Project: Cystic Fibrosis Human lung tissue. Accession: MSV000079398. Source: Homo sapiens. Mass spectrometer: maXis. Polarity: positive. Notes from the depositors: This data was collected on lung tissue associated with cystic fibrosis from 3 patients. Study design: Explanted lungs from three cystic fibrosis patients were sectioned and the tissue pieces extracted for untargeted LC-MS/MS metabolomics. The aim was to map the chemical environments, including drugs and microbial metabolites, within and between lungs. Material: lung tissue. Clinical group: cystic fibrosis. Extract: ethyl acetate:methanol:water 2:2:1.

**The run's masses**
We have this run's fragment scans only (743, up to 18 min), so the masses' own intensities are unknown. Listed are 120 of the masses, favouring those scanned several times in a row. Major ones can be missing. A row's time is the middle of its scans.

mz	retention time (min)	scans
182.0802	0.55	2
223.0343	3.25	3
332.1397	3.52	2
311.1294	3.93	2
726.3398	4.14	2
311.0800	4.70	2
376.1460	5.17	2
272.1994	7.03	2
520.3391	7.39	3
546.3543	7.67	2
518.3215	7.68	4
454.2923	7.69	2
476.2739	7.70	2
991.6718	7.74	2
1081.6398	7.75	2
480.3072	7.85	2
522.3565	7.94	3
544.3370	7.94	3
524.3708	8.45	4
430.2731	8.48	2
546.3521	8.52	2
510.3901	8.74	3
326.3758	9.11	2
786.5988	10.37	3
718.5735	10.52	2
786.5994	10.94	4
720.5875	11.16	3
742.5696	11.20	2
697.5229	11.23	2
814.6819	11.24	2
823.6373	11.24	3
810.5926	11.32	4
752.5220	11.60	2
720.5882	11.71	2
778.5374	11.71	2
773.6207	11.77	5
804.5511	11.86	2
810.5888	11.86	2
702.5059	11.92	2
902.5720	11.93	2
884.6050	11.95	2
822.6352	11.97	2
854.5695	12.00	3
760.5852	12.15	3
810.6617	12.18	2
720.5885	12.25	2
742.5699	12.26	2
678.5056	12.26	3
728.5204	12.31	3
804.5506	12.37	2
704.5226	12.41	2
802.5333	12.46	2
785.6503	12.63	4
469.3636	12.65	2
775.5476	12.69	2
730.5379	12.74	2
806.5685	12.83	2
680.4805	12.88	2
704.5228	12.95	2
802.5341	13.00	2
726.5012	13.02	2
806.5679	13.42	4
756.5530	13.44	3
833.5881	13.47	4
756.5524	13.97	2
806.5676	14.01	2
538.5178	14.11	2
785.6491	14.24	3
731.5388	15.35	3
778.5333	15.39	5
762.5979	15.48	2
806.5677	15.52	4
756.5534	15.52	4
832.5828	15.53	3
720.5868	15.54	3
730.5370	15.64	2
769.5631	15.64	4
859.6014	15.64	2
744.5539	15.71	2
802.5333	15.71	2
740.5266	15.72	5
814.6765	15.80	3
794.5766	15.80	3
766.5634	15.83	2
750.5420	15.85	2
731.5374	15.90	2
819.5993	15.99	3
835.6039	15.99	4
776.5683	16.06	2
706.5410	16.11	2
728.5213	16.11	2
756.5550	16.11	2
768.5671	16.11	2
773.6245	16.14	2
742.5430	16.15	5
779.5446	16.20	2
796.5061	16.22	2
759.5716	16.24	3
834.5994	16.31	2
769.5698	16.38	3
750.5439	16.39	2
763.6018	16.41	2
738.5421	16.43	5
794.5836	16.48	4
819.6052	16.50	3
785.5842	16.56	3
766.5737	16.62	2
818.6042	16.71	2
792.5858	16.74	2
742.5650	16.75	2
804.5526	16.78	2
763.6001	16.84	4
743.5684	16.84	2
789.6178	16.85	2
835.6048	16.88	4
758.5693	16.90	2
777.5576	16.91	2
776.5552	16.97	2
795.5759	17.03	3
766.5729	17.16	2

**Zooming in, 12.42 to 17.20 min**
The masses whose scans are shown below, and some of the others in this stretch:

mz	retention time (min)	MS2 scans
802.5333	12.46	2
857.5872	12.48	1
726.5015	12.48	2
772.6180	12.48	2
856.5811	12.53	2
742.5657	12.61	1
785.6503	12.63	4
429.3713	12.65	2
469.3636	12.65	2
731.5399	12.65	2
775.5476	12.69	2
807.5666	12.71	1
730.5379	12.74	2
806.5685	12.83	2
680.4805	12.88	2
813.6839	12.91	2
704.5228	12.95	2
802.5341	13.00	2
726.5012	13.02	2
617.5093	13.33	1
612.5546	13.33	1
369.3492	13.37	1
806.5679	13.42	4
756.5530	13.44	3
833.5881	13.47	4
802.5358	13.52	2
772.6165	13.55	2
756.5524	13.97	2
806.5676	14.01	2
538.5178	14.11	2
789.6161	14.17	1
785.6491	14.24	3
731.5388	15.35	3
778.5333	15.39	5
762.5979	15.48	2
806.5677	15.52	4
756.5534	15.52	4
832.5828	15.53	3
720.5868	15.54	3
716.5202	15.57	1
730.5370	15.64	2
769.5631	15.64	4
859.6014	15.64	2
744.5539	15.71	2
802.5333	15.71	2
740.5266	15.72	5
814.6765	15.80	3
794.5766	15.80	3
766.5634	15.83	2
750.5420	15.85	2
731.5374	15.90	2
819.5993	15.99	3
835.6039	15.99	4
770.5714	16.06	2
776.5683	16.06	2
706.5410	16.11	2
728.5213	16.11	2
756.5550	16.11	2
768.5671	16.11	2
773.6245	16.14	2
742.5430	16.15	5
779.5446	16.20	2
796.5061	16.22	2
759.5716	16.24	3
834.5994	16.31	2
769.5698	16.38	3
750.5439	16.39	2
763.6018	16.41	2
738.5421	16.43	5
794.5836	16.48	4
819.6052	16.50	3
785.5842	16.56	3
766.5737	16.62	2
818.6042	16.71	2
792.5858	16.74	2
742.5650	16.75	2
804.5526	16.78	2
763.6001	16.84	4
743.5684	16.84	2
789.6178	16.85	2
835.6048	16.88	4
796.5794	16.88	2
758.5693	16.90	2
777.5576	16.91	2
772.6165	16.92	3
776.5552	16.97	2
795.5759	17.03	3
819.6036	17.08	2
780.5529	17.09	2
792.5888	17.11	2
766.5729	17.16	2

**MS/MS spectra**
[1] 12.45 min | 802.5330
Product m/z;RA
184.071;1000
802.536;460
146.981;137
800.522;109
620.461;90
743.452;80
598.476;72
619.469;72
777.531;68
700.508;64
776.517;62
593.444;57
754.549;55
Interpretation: Ion formula probably C46H77NO8P+. A better scan would help confirm this.

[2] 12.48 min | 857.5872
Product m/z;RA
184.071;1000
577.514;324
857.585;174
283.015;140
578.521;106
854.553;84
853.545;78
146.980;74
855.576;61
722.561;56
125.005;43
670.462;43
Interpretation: Ion formula probably C50H83NO8P+. The selected precursor is its M+1 isotope peak.

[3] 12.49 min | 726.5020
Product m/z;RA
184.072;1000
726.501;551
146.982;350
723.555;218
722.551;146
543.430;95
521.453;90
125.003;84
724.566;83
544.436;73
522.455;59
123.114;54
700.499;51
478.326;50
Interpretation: Likely the lipid PC 32:4 (C40H72NO8P, [M+H]+). A better scan would help confirm this.
Annotated peaks: 478.326: C24H49NO6P+; 521.453: C33H61O4+; 544.436: C34H58NO4+; 726.501: C40H73NO8P+ precursor

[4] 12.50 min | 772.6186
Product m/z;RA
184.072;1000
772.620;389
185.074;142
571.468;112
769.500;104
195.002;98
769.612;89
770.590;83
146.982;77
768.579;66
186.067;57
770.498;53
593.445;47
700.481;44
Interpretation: Ion C44H87NO7P+, likely [M+H]+ of C44H86NO7P; structure open.

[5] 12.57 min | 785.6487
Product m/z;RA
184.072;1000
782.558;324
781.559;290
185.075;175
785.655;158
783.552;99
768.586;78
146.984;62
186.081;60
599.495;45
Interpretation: Likely the lipid SM 40:2;O2 (C45H89N2O6P, [M+H]+). A better scan would help confirm this.

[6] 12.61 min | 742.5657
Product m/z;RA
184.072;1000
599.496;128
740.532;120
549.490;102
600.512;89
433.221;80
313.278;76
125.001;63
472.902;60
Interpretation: Ion formula probably C40H82NNaO7P+. Another ion of the same compound would help confirm this.
Annotated peaks: 549.490: C35H65O4+

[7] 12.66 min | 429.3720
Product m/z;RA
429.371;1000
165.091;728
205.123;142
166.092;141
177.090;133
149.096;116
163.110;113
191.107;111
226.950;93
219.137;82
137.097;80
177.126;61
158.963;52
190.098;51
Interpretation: Ion formula probably C29H49O2+.
Annotated peaks: 149.096: C10H13O+; 165.091: C10H13O2+; 177.090: C11H13O2+; 191.107: C12H15O2+; 205.123: C13H17O2+; 219.137: C14H19O2+; 429.371: C29H49O2+ precursor

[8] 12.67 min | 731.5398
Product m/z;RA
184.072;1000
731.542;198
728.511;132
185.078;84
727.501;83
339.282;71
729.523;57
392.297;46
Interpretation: Ion C40H77NO8P+, likely [M+H]+ of C40H76NO8P; structure open. Class: Glycerophospholipids. The selected precursor is its M+1 isotope peak.

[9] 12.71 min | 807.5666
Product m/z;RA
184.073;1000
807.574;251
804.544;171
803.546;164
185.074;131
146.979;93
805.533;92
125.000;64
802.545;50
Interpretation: Likely the lipid PC 38:6 (C46H80NO8P, [M+H]+). The selected precursor is its M+1 isotope peak.

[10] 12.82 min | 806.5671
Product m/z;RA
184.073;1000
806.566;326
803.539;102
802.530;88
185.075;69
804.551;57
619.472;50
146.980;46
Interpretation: Ion C46H81NO8P+, likely [M+H]+ of C46H80NO8P; structure open. Class: Glycerophospholipids.

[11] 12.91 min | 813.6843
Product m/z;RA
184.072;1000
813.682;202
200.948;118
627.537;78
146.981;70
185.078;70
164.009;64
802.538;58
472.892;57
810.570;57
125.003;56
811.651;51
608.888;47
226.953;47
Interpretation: Ion formula probably C47H94N2O6P+.

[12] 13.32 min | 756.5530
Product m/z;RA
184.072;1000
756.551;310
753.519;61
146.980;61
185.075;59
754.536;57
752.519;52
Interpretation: Ion C42H79NO8P+, likely [M+H]+ of C42H78NO8P; structure open. Class: Glycerophospholipids.

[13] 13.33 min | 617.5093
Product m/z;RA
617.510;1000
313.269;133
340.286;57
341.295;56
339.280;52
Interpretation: Ion formula probably C37H70NaO5+. Another ion of the same compound would help confirm this.

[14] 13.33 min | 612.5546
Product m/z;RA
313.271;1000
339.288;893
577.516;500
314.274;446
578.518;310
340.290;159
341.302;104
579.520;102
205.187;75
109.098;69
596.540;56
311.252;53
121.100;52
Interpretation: diacylglycerol; DG 16:0_18:1; C37H70O5; [M+NH4]+.
Annotated peaks: 121.100: C9H13+; 339.288: C21H39O3+; 341.302: C21H41O3+; 577.516: C37H69O4+ loss of H2O + NH3

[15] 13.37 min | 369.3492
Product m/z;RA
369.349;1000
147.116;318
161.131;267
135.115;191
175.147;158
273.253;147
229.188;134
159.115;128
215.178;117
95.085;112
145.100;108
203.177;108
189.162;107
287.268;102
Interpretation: Ion formula C27H45+; adduct and structure open. A better scan would help confirm this.

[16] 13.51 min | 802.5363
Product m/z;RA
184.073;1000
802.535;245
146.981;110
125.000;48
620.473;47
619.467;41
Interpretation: Ion C46H77NO8P+, likely [M+H]+ of C46H76NO8P; structure open. A better scan would help confirm this.

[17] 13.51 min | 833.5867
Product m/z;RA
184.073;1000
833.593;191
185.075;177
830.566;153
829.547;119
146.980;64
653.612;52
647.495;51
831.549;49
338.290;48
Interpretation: Likely the lipid PC 40:7 (C48H82NO8P, [M+H]+). The selected precursor is its M+1 isotope peak.

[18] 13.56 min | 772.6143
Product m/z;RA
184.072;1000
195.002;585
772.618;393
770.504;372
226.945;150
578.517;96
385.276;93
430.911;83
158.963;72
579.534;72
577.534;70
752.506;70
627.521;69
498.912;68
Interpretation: Ion C44H87NO7P+, likely [M+H]+ of C44H86NO7P; structure open.

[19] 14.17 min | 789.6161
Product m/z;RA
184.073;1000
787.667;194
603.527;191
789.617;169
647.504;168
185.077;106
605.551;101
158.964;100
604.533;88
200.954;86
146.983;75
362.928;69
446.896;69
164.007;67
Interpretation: Likely the lipid PC 36:1 (C44H86NO8P, [M+H]+). The selected precursor is its M+1 isotope peak.

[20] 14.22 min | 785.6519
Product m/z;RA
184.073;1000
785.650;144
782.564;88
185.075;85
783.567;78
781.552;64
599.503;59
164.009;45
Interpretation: Likely the lipid SM 40:2;O2 (C45H89N2O6P, [M+H]+).

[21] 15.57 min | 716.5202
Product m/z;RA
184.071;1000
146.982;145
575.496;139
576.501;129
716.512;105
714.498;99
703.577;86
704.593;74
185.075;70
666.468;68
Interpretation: Ion formula C39H75NO8P+; adduct and structure open. A better scan would help confirm this.

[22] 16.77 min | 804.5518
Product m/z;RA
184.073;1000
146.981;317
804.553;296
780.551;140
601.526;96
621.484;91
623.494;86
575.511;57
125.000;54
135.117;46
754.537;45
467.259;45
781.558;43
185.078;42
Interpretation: Likely the lipid PC 38:7 (C46H78NO8P, [M+H]+).
Annotated peaks: 135.117: C10H15+; 754.537: C42H77NO8P+ loss of C4H2; 804.553: C46H79NO8P+ precursor

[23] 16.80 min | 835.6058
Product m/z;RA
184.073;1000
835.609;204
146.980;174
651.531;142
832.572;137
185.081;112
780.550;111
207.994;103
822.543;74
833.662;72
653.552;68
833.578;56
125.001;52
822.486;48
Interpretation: A weak lead: PC 40:6, C48H84NO8P, [M+H]+. The selected precursor is its M+1 isotope peak.

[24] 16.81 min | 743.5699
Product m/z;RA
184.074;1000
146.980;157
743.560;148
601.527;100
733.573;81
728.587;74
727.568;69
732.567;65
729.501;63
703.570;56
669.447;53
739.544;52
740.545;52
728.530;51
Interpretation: Likely the lipid SM 36:3;O3 (C41H79N2O7P, [M+H]+).

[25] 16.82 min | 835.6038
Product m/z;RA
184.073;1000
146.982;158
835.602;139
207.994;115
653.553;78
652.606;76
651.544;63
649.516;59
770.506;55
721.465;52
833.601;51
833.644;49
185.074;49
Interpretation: Likely the lipid PC 40:6 (C48H84NO8P, [M+H]+). The selected precursor is its M+1 isotope peak.

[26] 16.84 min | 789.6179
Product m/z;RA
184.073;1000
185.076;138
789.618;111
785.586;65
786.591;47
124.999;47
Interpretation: Likely the lipid PC 36:1 (C44H86NO8P, [M+H]+). The selected precursor is its M+1 isotope peak.

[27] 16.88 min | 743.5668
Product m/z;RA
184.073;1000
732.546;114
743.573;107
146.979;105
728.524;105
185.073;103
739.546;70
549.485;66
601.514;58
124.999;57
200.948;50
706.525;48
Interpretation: A weak lead: SM 36:3;O3, C41H79N2O7P, [M+H]+. A better scan would help confirm this.

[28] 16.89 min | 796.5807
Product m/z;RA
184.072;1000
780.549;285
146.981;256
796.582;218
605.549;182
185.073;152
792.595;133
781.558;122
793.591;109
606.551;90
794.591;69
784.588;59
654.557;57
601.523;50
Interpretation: Ion C45H83NO8P+, likely [M+H]+ of C45H82NO8P; structure open.
Annotated peaks: 605.549: C39H73O4+; 654.557: C39H77NO4P+; 780.549: C44H79NO8P+ loss of CH4; 781.558: C44H80NO8P+•; 796.582: C45H83NO8P+ precursor

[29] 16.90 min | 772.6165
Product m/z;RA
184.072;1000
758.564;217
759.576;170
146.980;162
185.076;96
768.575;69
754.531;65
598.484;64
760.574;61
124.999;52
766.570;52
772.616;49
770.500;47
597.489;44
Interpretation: Ion formula probably C44H87NO7P+. Class: Glycerophospholipids.
Annotated peaks: 598.484: C31H69NO7P+; 772.616: C44H87NO7P+ precursor

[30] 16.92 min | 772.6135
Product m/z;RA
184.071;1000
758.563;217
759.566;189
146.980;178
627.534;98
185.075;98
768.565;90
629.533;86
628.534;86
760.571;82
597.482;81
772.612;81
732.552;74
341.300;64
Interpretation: Ion formula probably C44H87NO7P+.

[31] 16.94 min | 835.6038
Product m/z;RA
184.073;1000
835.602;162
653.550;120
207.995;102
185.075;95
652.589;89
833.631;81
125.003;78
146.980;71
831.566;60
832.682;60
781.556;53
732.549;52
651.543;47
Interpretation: Likely the lipid PC 40:6 (C48H84NO8P, [M+H]+). The selected precursor is its M+1 isotope peak.

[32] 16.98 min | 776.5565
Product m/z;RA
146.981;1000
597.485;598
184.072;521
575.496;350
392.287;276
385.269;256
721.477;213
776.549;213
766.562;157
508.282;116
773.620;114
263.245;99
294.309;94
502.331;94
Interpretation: Ion formula C45H79NO7P+; adduct and structure open. A better scan would help confirm this.
Annotated peaks: 385.269: C18H42O6P+; 502.331: C26H49NO6P+; 508.282: C27H43NO6P+; 776.549: C45H79NO7P+ precursor

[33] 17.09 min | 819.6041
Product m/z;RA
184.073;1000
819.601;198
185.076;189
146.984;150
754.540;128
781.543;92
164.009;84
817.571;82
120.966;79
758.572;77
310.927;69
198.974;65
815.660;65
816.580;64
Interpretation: A weak lead: PC O-40:7, C48H84NO7P, [M+H]+. The selected precursor is its M+1 isotope peak.

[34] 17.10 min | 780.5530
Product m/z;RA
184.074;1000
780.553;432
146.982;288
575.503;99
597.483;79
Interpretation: Ion formula probably C42H80NNaO8P+. Class: Glycerophospholipids.

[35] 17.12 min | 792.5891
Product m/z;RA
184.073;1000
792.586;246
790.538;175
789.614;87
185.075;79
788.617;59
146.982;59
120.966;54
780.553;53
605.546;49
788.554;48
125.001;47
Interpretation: Likely the lipid PC O-38:6 (C46H82NO7P, [M+H]+). A better scan would help confirm this.
Annotated peaks: 605.546: C39H73O4+; 792.586: C46H83NO7P+ precursor

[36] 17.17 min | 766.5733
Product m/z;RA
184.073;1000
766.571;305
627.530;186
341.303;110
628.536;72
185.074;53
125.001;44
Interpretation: Ion formula probably C44H81NO7P+. Class: Glycerophospholipids.
Annotated peaks: 341.303: C21H41O3+; 766.571: C44H81NO7P+ precursor

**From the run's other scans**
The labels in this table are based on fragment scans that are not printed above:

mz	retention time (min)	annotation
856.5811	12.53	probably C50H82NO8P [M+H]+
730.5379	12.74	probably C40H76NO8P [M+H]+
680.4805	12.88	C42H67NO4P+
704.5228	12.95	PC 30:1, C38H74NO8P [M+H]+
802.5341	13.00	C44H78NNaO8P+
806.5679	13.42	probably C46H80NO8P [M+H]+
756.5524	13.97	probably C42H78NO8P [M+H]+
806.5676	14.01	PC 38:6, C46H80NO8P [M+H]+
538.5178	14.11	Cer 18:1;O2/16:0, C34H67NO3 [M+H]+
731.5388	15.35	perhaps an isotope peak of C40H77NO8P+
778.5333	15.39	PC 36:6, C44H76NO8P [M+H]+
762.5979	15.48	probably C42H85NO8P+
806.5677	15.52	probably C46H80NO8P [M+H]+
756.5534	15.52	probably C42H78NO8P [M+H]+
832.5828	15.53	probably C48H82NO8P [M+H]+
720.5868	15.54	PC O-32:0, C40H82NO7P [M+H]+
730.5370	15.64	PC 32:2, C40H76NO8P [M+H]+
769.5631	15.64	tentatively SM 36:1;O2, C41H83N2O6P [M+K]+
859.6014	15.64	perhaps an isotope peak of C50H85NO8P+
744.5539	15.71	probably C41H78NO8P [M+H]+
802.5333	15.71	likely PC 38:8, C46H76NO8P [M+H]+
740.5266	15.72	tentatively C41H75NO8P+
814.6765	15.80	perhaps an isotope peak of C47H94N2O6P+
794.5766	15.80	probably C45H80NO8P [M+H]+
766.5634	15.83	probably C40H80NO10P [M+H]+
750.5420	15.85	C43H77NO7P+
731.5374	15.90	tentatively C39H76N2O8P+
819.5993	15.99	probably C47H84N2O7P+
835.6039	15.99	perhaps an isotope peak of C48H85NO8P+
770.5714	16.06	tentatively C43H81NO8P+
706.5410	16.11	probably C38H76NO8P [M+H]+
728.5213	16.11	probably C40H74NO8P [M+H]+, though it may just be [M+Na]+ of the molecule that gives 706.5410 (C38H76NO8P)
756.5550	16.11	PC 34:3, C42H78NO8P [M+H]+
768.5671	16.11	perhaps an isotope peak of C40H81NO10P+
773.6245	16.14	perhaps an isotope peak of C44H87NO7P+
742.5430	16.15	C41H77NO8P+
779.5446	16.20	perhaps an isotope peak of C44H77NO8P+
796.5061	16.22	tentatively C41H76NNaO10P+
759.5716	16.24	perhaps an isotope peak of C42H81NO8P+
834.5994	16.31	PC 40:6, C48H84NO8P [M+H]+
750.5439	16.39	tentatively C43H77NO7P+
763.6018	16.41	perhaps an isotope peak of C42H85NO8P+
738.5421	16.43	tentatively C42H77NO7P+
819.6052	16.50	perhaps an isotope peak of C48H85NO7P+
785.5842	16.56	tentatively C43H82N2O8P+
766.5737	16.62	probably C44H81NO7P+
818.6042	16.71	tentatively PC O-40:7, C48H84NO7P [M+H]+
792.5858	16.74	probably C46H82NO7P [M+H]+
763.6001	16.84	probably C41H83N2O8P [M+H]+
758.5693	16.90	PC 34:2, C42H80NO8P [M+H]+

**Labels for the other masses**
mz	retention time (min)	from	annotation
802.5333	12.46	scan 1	tentatively C46H77NO8P+
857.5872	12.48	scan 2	perhaps an isotope peak of C50H83NO8P+
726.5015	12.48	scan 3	likely PC 32:4, C40H72NO8P [M+H]+
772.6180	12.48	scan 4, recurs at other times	probably C44H86NO7P [M+H]+ (perhaps background, or a peak's tail)
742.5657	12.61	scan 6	tentatively C40H82NNaO7P+
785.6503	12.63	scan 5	likely SM 40:2;O2, C45H89N2O6P [M+H]+
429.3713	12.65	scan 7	tentatively C29H49O2+
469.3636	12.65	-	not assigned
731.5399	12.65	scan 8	perhaps an isotope peak of C40H77NO8P+
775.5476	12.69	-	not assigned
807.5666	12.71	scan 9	perhaps an isotope peak of C46H81NO8P+
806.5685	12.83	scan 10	probably C46H80NO8P [M+H]+
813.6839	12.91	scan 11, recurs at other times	tentatively C47H94N2O6P+ (perhaps background, or a peak's tail)
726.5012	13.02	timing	probably [M+Na]+ of the molecule that gives 704.5228 (PC 30:1)
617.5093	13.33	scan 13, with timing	probably [M+Na]+ of the molecule that gives 612.5546 (DG 16:0_18:1)
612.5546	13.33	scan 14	DG 16:0_18:1, C37H70O5 [M+NH4]+
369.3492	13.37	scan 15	probably C27H45+
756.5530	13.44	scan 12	probably C42H78NO8P [M+H]+
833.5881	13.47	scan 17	perhaps an isotope peak of C48H83NO8P+
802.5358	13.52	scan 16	probably C46H76NO8P [M+H]+
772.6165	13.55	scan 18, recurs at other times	probably C44H86NO7P [M+H]+ (perhaps background, or a peak's tail)
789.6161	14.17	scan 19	perhaps an isotope peak of C44H87NO8P+
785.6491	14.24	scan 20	likely SM 40:2;O2, C45H89N2O6P [M+H]+
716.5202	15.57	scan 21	probably C39H75NO8P+
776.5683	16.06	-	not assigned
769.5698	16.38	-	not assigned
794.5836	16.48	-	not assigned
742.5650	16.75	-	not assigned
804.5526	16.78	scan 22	likely PC 38:7, C46H78NO8P [M+H]+
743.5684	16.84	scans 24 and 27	likely SM 36:3;O3, C41H79N2O7P [M+H]+
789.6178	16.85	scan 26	perhaps an isotope peak of C44H87NO8P+
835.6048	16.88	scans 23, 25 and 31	perhaps an isotope peak of C48H85NO8P+
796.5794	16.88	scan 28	probably C45H82NO8P [M+H]+
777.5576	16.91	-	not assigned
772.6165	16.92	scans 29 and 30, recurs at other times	tentatively C44H87NO7P+ (perhaps background, or a peak's tail)
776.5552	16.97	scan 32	probably C45H79NO7P+
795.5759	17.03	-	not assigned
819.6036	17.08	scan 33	perhaps an isotope peak of C48H85NO7P+
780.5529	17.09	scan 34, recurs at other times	tentatively C42H80NNaO8P+ (perhaps background, or a peak's tail)
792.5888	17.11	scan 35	likely PC O-38:6, C46H82NO7P [M+H]+
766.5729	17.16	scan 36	tentatively C44H81NO7P+

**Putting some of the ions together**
- At 12.95 min, 2 masses probably come from one molecule, PC 30:1 (C38H74NO8P): 704.5228 [M+H]+ and 726.5012 [M+Na]+.
- At 13.33 min, 2 masses probably come from one molecule, DG 16:0_18:1 (C37H70O5): 612.5546 [M+NH4]+ and 617.5093 [M+Na]+.